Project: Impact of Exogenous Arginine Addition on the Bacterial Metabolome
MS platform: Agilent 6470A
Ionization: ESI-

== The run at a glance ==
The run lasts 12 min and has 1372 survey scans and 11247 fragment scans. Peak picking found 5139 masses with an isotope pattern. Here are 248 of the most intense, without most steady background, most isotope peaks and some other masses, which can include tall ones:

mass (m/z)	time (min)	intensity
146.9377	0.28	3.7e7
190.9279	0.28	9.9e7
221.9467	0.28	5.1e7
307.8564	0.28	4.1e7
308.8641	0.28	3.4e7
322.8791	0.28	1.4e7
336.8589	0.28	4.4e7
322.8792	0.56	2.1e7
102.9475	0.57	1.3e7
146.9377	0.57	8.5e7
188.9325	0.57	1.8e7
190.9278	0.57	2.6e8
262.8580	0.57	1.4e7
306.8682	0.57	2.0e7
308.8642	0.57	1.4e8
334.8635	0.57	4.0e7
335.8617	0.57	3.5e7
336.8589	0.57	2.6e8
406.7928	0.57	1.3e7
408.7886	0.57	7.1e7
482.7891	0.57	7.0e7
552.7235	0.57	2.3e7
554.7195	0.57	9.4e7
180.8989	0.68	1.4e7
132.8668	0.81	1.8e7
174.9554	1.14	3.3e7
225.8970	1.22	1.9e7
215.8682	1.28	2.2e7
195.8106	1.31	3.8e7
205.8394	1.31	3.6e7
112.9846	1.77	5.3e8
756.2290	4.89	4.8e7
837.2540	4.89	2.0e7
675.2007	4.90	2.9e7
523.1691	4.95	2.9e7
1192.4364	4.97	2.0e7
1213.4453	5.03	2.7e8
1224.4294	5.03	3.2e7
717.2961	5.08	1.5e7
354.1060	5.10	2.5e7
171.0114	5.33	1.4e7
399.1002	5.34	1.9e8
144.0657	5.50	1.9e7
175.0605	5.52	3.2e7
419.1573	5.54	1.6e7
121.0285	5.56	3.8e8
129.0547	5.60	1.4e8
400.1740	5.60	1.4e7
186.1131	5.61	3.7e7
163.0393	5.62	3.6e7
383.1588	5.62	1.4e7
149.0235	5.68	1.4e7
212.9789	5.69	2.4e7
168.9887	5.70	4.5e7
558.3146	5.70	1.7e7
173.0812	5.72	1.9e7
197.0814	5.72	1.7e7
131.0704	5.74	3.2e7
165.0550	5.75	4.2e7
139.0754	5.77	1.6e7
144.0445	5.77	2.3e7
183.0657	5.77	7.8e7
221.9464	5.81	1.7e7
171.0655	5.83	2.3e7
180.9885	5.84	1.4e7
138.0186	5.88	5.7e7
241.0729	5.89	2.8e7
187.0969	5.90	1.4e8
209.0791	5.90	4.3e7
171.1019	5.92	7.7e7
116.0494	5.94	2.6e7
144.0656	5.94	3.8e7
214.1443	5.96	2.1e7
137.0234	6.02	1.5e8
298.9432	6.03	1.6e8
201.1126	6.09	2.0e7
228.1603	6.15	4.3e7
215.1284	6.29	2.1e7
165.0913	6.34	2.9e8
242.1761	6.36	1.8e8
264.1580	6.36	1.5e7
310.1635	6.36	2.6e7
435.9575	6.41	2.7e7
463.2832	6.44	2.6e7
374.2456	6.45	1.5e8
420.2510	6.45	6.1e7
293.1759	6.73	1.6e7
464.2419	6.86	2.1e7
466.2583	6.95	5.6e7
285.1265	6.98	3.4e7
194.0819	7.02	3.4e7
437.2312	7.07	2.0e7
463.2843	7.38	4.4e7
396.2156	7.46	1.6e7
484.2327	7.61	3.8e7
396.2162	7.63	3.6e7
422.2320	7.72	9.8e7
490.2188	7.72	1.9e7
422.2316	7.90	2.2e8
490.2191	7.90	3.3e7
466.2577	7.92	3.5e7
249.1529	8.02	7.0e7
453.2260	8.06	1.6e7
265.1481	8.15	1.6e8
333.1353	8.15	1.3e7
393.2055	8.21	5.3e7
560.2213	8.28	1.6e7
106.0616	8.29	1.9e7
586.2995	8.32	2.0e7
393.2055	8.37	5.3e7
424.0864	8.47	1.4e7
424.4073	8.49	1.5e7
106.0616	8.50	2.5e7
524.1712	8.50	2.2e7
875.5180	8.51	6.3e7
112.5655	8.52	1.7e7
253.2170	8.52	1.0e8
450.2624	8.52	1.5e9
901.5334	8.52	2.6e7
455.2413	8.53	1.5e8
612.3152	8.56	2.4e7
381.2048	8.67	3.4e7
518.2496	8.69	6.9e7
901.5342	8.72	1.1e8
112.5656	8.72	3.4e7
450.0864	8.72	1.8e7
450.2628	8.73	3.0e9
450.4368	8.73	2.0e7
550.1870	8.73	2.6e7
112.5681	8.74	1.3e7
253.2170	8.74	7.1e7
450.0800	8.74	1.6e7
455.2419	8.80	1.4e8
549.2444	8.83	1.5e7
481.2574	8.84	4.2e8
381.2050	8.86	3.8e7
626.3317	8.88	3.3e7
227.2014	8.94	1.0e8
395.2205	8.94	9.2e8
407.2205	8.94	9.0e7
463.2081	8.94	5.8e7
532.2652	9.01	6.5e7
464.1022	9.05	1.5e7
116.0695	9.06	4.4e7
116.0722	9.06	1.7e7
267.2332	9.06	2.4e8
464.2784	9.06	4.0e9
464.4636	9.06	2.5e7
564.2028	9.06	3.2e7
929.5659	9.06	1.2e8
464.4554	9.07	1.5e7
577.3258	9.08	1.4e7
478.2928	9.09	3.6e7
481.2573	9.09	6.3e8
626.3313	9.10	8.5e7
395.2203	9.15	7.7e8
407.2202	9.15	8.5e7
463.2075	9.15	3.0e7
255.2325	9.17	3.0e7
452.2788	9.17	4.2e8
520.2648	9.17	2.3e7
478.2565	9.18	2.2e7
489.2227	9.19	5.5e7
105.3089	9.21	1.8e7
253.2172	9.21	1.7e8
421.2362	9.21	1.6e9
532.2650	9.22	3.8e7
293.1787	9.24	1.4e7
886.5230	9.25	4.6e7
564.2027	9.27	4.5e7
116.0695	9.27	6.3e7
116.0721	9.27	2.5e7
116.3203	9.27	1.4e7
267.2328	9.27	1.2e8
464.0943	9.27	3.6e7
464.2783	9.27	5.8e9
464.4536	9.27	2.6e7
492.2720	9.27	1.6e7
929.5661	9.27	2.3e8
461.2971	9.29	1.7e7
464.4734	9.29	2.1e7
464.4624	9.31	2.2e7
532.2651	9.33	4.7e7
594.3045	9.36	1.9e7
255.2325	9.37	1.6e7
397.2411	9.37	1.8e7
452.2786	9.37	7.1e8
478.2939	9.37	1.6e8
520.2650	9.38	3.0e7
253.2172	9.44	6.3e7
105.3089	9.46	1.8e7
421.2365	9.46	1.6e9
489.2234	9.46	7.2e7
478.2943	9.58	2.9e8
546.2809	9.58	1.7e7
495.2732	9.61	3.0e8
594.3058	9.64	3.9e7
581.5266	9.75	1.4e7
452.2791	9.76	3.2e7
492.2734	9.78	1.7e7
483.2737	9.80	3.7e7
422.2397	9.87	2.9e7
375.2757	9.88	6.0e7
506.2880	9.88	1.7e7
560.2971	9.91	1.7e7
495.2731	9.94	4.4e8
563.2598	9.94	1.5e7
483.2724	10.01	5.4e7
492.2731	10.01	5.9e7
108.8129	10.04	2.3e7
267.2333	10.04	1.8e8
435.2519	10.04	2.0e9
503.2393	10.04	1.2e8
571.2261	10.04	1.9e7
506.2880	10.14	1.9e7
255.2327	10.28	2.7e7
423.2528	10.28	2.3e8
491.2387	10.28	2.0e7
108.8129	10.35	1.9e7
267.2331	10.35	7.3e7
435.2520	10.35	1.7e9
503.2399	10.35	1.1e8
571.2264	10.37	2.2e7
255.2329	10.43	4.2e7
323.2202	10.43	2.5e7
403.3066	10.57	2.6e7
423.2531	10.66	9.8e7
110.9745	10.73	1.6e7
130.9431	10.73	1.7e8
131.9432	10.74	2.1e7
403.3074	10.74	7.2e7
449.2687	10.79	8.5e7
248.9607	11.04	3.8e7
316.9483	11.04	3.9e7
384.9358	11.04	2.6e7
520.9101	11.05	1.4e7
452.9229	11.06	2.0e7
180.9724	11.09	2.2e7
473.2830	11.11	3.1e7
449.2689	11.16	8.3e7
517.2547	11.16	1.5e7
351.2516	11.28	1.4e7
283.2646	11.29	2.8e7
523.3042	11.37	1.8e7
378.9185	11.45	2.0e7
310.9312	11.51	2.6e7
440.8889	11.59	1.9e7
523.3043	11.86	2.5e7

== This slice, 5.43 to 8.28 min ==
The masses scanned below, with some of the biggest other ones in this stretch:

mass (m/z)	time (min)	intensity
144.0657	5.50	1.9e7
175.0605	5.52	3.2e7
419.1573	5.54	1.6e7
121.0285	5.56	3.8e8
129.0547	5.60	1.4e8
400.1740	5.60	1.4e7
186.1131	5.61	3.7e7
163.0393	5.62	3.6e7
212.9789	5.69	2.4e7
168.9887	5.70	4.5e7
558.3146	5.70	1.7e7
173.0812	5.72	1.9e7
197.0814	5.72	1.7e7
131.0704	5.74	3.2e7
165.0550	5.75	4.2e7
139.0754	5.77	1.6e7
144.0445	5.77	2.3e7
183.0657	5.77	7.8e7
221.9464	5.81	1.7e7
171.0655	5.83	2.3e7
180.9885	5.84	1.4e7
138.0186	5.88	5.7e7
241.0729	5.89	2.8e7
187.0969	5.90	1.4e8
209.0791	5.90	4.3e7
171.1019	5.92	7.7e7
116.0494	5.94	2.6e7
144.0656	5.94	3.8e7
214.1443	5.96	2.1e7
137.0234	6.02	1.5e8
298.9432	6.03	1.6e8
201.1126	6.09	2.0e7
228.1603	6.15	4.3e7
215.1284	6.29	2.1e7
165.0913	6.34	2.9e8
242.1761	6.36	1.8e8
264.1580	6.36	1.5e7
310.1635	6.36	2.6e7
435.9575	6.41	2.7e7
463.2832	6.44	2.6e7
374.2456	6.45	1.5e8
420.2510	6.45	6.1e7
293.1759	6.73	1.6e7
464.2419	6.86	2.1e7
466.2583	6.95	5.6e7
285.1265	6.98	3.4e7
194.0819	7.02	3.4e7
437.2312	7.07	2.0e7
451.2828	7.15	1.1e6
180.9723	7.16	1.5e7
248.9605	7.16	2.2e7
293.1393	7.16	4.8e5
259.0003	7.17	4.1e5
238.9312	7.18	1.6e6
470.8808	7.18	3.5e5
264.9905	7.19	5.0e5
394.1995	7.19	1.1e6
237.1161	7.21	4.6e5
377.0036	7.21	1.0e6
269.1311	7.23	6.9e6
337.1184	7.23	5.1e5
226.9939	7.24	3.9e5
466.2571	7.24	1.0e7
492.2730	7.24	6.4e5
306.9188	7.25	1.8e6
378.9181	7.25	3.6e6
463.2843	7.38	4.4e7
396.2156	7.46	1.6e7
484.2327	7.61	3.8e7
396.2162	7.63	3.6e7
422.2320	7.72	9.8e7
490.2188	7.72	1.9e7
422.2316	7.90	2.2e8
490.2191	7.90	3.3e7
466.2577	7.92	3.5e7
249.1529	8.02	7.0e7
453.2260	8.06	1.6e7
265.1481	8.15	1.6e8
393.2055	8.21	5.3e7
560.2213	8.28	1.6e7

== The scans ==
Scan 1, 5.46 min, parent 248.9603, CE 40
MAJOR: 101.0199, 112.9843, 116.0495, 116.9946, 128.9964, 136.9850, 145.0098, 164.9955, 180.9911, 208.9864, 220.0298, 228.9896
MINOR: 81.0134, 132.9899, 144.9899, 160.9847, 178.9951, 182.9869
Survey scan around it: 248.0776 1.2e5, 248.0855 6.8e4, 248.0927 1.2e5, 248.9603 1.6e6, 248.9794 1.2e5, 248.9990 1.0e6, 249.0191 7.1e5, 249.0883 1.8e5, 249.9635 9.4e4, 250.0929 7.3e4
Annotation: Unknown. The spectrum may be mixed.

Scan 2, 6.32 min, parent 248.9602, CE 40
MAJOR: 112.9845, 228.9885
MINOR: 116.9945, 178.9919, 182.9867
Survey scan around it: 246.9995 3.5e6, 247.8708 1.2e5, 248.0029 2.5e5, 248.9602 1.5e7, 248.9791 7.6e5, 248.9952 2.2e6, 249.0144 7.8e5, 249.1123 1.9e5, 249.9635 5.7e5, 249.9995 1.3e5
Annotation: Likely salt cluster ion: C4O4F6Na-. (p = 0.97)

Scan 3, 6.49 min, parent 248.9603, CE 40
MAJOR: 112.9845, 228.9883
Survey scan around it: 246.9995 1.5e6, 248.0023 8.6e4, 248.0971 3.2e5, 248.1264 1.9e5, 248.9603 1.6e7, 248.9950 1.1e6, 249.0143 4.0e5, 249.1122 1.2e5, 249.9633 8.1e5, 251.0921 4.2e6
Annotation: Likely salt cluster ion: C4O4F6Na-. (p = 0.97)

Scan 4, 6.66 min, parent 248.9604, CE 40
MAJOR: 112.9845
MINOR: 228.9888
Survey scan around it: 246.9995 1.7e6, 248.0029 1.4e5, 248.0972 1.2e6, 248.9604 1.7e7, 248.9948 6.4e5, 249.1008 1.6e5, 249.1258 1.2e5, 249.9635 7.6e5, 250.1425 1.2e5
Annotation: Likely salt cluster ion: C4O4F6Na-. (p = 0.97)

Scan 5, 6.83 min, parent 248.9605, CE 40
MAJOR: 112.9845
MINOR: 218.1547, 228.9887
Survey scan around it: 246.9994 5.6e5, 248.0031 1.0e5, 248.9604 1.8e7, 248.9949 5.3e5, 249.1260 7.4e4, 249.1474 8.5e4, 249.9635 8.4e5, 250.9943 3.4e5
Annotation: Likely salt cluster ion: C4O4F6Na-. (p = 0.97)

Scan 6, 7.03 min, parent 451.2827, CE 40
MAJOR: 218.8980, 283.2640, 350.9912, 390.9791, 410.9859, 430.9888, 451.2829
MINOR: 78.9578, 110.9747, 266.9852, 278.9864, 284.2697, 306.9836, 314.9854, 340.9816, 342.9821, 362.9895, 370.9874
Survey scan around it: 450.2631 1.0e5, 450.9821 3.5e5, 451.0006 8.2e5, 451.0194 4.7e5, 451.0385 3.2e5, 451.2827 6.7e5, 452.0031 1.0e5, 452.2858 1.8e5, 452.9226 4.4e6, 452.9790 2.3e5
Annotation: Likely formula C22H45O7P ([M-H]-, ion C22H44O7P-). The spectrum may be mixed.

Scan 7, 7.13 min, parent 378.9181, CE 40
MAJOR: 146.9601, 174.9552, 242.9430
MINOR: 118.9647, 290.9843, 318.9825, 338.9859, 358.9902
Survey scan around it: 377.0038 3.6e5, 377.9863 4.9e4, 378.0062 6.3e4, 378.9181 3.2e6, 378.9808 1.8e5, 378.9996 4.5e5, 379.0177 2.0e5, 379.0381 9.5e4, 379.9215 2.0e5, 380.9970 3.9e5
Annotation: Likely inorganic or metal-containing ion. (p = 0.80)

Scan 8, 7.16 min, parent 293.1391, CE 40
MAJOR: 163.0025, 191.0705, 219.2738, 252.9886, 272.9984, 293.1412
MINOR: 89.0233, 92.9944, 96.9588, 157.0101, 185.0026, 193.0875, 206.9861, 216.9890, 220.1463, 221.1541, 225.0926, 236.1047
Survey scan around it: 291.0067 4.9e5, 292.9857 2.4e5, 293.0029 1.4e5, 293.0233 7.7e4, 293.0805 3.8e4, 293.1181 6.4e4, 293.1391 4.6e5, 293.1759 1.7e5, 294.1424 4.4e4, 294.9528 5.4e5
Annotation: Unknown. The spectrum may be mixed.

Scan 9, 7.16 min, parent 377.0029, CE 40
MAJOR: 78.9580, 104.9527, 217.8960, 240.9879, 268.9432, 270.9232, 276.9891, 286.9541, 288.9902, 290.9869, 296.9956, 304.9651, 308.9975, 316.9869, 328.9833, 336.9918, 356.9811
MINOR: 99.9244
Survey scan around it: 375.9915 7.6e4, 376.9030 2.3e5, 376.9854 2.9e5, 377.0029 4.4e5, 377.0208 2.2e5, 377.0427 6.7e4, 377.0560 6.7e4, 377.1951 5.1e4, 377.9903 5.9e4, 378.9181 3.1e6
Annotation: Likely inorganic or metal-containing ion. (p = 0.80) The spectrum may be mixed.

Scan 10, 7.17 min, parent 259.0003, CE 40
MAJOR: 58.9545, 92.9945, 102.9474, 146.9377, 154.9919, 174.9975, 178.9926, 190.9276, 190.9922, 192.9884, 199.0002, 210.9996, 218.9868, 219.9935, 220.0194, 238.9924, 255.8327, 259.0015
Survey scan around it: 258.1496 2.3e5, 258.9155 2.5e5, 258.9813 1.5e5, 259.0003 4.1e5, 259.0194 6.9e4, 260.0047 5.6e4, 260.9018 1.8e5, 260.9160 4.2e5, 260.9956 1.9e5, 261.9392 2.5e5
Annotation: Likely copper adduct ion: CuC6H11N3O3Na-. (p = 0.67) The spectrum may be mixed.

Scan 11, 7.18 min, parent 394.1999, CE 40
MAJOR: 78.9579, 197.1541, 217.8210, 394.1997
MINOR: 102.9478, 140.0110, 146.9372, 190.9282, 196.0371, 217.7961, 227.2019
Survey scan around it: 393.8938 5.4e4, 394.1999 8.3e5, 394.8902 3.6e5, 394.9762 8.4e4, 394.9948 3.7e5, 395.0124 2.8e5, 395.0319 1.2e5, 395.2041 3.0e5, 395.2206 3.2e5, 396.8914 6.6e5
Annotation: Fragments are those of a lysophosphatidylethanolamine. Mass fits LPE 12:1, C17H34NO7P, as [M-H]-.
Peaks:
- 394.1997 C17H33NO7P- (precursor)
- 197.1541 C12H21O2-
- 196.0371 C5H11NO5P-
- 140.0110 C2H7NO4P-
- 78.9579 O3P-

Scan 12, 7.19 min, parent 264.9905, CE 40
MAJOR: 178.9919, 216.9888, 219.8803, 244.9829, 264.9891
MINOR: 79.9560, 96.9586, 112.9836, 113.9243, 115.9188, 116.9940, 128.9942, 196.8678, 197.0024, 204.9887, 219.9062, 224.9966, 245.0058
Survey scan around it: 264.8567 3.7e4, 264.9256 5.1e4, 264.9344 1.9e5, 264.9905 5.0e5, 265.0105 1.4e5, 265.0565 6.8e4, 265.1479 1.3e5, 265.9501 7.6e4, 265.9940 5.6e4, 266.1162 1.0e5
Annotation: Losses from the precursor: HF to 244.9829. The spectrum may be mixed.

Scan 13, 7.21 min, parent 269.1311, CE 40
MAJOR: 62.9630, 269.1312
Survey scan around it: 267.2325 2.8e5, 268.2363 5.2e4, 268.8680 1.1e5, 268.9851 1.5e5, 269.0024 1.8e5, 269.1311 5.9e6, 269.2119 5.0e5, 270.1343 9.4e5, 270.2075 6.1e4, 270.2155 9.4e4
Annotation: Composition C14H22O3P-; not identified further. (p = 0.97).
Candidates for C14H23O3P [M-H]-, with the chance of each:
- (2,4-ditert-butylphenyl) dihydrogen phosphite, CC(C)(C)c1ccc(OP(O)O)c(C(C)(C)C)c1, p=0.09
- (3,5-ditert-butylphenyl) dihydrogen phosphite, CC(C)(C)c1cc(OP(O)O)cc(C(C)(C)C)c1, p=0.07
- (2,6-ditert-butylphenyl) dihydrogen phosphite, CC(C)(C)c1cccc(C(C)(C)C)c1OP(O)O, p=0.04
- something else, p=0.80

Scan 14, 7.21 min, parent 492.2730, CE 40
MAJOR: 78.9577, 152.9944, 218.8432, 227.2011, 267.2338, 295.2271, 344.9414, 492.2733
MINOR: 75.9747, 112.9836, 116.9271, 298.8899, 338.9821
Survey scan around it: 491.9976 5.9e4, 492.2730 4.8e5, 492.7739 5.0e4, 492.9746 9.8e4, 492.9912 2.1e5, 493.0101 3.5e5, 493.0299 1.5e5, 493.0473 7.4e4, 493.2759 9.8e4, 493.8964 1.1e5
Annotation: Best ion formula, uncertain: C23H43NO8P-. This spectrum alone may not be enough to confirm it. (p = 0.76) The spectrum may be mixed.
Peaks:
- 492.2733 C23H43NO8P- (precursor)
- 295.2271 C18H31O3-
- 227.2011 C14H27O2-
- 152.9944 C3H6O5P-
- 78.9577 O3P-

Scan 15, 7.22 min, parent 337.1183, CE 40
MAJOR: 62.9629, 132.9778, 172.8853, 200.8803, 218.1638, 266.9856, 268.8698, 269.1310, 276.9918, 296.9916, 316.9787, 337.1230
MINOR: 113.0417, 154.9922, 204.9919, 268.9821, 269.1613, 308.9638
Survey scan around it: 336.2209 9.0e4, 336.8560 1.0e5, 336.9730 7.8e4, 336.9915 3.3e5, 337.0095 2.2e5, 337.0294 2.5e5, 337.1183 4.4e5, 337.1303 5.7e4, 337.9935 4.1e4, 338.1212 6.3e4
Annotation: Composition C15H23NaO5P-; not identified further. (p = 0.94). Likely class: Benzene and substituted derivatives. Another ion of the same compound would help confirm this.
Peaks:
- 269.1310 C14H22O3P-

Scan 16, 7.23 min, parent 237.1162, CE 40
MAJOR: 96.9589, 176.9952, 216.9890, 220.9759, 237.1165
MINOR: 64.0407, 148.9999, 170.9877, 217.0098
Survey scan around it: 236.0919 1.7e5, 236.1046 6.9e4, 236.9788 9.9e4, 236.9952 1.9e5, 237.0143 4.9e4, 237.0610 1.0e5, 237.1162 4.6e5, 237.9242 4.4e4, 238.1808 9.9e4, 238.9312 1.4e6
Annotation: Likely formula C10H22O4S ([M-H]-, ion C10H21O4S-).

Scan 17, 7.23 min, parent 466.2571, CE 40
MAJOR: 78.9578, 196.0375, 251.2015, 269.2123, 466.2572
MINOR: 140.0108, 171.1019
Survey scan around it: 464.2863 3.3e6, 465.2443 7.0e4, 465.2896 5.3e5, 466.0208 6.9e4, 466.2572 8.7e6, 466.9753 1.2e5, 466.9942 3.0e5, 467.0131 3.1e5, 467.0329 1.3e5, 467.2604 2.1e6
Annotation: Composition C21H41NO8P-; not identified further. (p = 0.99). Likely class: Glycerophospholipids.
Peaks:
- 466.2572 C21H41NO8P- (precursor)
- 269.2123 C19H27N-•
- 251.2015 C16H27O2-
- 196.0375 C5H11NO5P-
- 171.1019 C9H15O3-
- 140.0108 C2H7NO4P-
- 78.9578 O3P-

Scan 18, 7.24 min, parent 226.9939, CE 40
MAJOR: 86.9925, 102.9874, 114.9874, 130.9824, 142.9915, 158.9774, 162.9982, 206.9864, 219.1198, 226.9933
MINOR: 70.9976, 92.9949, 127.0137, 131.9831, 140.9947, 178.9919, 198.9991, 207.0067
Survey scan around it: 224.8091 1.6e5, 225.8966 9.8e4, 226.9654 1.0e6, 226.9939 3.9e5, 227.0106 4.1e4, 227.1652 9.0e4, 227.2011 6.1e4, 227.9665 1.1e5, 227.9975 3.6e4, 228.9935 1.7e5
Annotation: Best ion formula, uncertain: C5H2F7O2-. This spectrum alone may not be enough to confirm it. Some main peaks are unassigned, so the spectrum may be mixed. The spectrum may be mixed.

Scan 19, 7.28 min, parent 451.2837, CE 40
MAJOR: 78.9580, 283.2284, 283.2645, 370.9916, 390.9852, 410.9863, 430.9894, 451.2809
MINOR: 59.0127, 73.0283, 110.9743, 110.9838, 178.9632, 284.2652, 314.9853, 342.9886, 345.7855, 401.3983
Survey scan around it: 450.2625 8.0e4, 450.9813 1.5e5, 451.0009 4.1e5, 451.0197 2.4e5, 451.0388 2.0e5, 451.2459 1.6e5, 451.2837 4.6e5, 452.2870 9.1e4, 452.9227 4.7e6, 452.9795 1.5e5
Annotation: Likely formula C22H45O7P ([M-H]-, ion C22H44O7P-). The spectrum may be mixed.

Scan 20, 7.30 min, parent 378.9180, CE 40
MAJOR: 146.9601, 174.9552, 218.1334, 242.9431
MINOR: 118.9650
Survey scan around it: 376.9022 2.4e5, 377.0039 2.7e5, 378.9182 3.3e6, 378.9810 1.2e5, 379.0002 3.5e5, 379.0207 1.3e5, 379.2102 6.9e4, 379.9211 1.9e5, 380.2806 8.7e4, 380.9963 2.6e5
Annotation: Likely inorganic or metal-containing ion. (p = 0.80)

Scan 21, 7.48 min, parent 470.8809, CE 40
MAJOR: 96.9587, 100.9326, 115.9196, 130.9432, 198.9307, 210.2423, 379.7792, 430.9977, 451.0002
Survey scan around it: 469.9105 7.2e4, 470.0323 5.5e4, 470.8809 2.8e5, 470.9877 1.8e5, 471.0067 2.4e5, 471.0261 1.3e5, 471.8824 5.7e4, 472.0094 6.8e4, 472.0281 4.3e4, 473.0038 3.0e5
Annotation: Likely inorganic or metal-containing ion. (p = 0.80) The spectrum may be mixed.

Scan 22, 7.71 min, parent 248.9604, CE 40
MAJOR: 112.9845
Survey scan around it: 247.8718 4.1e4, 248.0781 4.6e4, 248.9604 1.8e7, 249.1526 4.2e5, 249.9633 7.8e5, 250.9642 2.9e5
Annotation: Likely salt cluster ion: C4O4F6Na-. (p = 0.97)

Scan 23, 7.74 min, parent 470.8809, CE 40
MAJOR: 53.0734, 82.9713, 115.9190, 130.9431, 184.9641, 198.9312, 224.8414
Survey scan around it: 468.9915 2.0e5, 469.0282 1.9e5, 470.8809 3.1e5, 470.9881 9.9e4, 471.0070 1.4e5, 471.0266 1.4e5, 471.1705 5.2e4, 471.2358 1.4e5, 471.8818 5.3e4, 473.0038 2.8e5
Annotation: Likely inorganic or metal-containing ion. (p = 0.80) The spectrum may be mixed.

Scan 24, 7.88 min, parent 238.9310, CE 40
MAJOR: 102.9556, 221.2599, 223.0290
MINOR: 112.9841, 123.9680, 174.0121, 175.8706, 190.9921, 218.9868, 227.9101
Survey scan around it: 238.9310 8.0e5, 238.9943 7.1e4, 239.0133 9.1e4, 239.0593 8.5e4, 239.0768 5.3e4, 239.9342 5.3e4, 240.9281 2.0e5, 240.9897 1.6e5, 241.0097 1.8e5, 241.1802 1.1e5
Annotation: Likely salt cluster ion: C3H3O6ClNa3-. (p = 0.93)

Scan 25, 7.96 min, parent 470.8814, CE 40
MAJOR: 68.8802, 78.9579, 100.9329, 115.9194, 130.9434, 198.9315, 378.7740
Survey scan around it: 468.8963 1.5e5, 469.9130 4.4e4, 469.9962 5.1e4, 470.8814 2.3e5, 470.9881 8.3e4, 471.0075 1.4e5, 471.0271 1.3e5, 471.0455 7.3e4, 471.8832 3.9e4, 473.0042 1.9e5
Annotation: Likely inorganic or metal-containing ion. (p = 0.80) The spectrum may be mixed.

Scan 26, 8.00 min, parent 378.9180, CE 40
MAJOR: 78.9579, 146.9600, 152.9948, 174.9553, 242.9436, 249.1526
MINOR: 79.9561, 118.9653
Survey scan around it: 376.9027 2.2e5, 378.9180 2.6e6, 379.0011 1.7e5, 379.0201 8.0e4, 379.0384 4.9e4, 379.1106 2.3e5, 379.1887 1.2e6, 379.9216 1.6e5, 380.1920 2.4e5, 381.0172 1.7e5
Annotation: Likely inorganic or metal-containing ion. (p = 0.80)

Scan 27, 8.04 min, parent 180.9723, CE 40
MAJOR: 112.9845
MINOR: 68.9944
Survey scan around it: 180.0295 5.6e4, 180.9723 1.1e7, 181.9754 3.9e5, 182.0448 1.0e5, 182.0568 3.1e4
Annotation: Likely inorganic or metal-containing ion. (p = 0.80)

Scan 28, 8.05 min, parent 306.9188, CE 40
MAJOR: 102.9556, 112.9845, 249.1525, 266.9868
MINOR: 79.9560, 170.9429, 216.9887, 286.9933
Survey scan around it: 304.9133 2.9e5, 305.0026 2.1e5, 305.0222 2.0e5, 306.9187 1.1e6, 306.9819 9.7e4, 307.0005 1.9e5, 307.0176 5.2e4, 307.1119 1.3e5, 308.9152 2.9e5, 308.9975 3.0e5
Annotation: Likely inorganic or metal-containing ion. (p = 0.80)

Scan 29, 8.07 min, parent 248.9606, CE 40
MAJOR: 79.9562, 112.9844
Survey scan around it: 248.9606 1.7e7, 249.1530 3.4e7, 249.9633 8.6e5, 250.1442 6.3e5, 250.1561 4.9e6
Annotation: Likely inorganic or metal-containing ion. (p = 0.80) The spectrum may be mixed.

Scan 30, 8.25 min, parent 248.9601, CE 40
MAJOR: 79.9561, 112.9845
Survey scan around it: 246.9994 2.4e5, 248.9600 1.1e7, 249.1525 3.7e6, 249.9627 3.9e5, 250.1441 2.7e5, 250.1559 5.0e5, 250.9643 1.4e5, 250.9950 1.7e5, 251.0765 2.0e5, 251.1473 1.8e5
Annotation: Likely inorganic or metal-containing ion. (p = 0.80)

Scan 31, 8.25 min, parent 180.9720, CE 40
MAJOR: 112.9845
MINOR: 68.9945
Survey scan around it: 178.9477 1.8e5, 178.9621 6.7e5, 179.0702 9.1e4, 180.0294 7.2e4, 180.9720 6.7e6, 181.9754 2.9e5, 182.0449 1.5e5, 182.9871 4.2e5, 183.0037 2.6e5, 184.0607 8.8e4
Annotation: Likely inorganic or metal-containing ion. A better scan would help confirm this. (p = 0.78)

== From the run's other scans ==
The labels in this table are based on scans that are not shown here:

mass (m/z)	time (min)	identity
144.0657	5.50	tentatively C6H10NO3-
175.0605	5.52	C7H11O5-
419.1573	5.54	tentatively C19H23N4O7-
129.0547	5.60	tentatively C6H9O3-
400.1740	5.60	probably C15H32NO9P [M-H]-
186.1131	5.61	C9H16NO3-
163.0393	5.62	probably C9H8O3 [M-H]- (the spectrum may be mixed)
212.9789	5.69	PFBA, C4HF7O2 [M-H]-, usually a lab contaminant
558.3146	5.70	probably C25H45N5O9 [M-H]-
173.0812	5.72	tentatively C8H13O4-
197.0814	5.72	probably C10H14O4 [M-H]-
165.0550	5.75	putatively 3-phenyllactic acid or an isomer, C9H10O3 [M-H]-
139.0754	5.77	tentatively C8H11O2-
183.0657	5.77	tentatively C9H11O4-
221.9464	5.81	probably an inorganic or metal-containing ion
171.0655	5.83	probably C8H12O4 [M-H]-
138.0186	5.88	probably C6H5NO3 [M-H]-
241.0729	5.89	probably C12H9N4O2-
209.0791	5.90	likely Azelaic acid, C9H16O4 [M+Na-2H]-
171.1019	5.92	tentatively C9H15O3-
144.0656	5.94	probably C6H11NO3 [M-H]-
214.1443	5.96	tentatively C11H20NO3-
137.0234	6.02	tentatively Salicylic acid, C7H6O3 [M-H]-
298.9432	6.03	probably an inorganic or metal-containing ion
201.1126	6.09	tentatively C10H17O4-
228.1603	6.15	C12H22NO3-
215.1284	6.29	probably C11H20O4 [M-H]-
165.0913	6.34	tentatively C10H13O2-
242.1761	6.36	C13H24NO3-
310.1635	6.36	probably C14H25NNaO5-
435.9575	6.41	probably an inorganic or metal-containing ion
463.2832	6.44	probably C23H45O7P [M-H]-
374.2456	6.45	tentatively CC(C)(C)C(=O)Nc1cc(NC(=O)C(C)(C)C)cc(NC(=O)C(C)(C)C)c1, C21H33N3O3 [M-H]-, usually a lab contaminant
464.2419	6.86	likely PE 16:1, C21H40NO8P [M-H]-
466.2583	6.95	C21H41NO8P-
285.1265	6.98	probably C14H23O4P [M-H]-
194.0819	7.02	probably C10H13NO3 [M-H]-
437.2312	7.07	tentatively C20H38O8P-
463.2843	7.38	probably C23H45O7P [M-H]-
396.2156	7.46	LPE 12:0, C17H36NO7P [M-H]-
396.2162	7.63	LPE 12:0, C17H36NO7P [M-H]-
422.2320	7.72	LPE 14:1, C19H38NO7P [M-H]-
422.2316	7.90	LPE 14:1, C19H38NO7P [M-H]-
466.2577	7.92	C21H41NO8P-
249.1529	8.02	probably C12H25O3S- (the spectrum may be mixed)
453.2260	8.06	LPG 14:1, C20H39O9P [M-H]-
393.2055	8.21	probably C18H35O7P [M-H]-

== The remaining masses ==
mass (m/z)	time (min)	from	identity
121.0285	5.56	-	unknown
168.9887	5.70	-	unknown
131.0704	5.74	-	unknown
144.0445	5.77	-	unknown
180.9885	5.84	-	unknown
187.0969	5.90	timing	probably [M-H]- of the molecule that gives 209.0791 (likely Azelaic acid)
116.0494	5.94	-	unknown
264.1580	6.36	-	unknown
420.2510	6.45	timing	probably [M+HCOO]- of the molecule that gives 374.2456 (C21H33N3O3), usually a lab contaminant
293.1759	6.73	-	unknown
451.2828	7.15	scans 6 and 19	probably C22H45O7P [M-H]- (the spectrum may be mixed)
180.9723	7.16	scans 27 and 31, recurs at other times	probably an inorganic or metal-containing ion (perhaps background, or a peak's tail)
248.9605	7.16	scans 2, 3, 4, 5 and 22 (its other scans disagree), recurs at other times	probably a salt cluster ion (perhaps background, or a peak's tail)
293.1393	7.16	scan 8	unknown
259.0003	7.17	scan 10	probably a copper adduct ion
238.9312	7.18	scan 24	probably a salt cluster ion
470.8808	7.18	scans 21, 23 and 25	probably an inorganic or metal-containing ion
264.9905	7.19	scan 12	unknown
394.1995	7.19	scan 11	LPE 12:1, C17H34NO7P [M-H]-
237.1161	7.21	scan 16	probably C10H22O4S [M-H]-
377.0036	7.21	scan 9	probably an inorganic or metal-containing ion
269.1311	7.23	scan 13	C14H22O3P-
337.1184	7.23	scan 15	probably C15H23NaO5P-
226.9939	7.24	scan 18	tentatively C5H2F7O2- (the spectrum may be mixed)
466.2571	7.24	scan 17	C21H41NO8P-
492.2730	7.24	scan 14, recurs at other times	tentatively C23H43NO8P- (the spectrum may be mixed) (perhaps background, or a peak's tail)
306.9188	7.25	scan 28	probably an inorganic or metal-containing ion
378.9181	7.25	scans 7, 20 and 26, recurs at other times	probably an inorganic or metal-containing ion (perhaps background, or a peak's tail)
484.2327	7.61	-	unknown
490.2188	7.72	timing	probably [M-H+HCOONa]- of the molecule that gives 422.2320 (LPE 14:1)
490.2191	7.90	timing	probably [M-H+HCOONa]- of the molecule that gives 422.2316 (LPE 14:1)
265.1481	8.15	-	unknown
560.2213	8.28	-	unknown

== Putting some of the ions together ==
- At 5.90 min, 2 masses probably come from one molecule, likely Azelaic acid (C9H16O4): 209.0791 [M+Na-2H]- and 187.0969 [M-H]-.
- At 6.45 min, 2 masses probably come from one molecule, tentatively CC(C)(C)C(=O)Nc1cc(NC(=O)C(C)(C)C)cc(NC(=O)C(C)(C)C)c1 (C21H33N3O3), usually a lab contaminant: 374.2456 [M-H]- and 420.2510 [M+HCOO]-.
- At 7.72 min, 2 masses probably come from one molecule, LPE 14:1 (C19H38NO7P): 422.2320 [M-H]- and 490.2188 [M-H+HCOONa]-.
- At 7.90 min, 2 masses probably come from one molecule, LPE 14:1 (C19H38NO7P): 422.2316 [M-H]- and 490.2191 [M-H+HCOONa]-.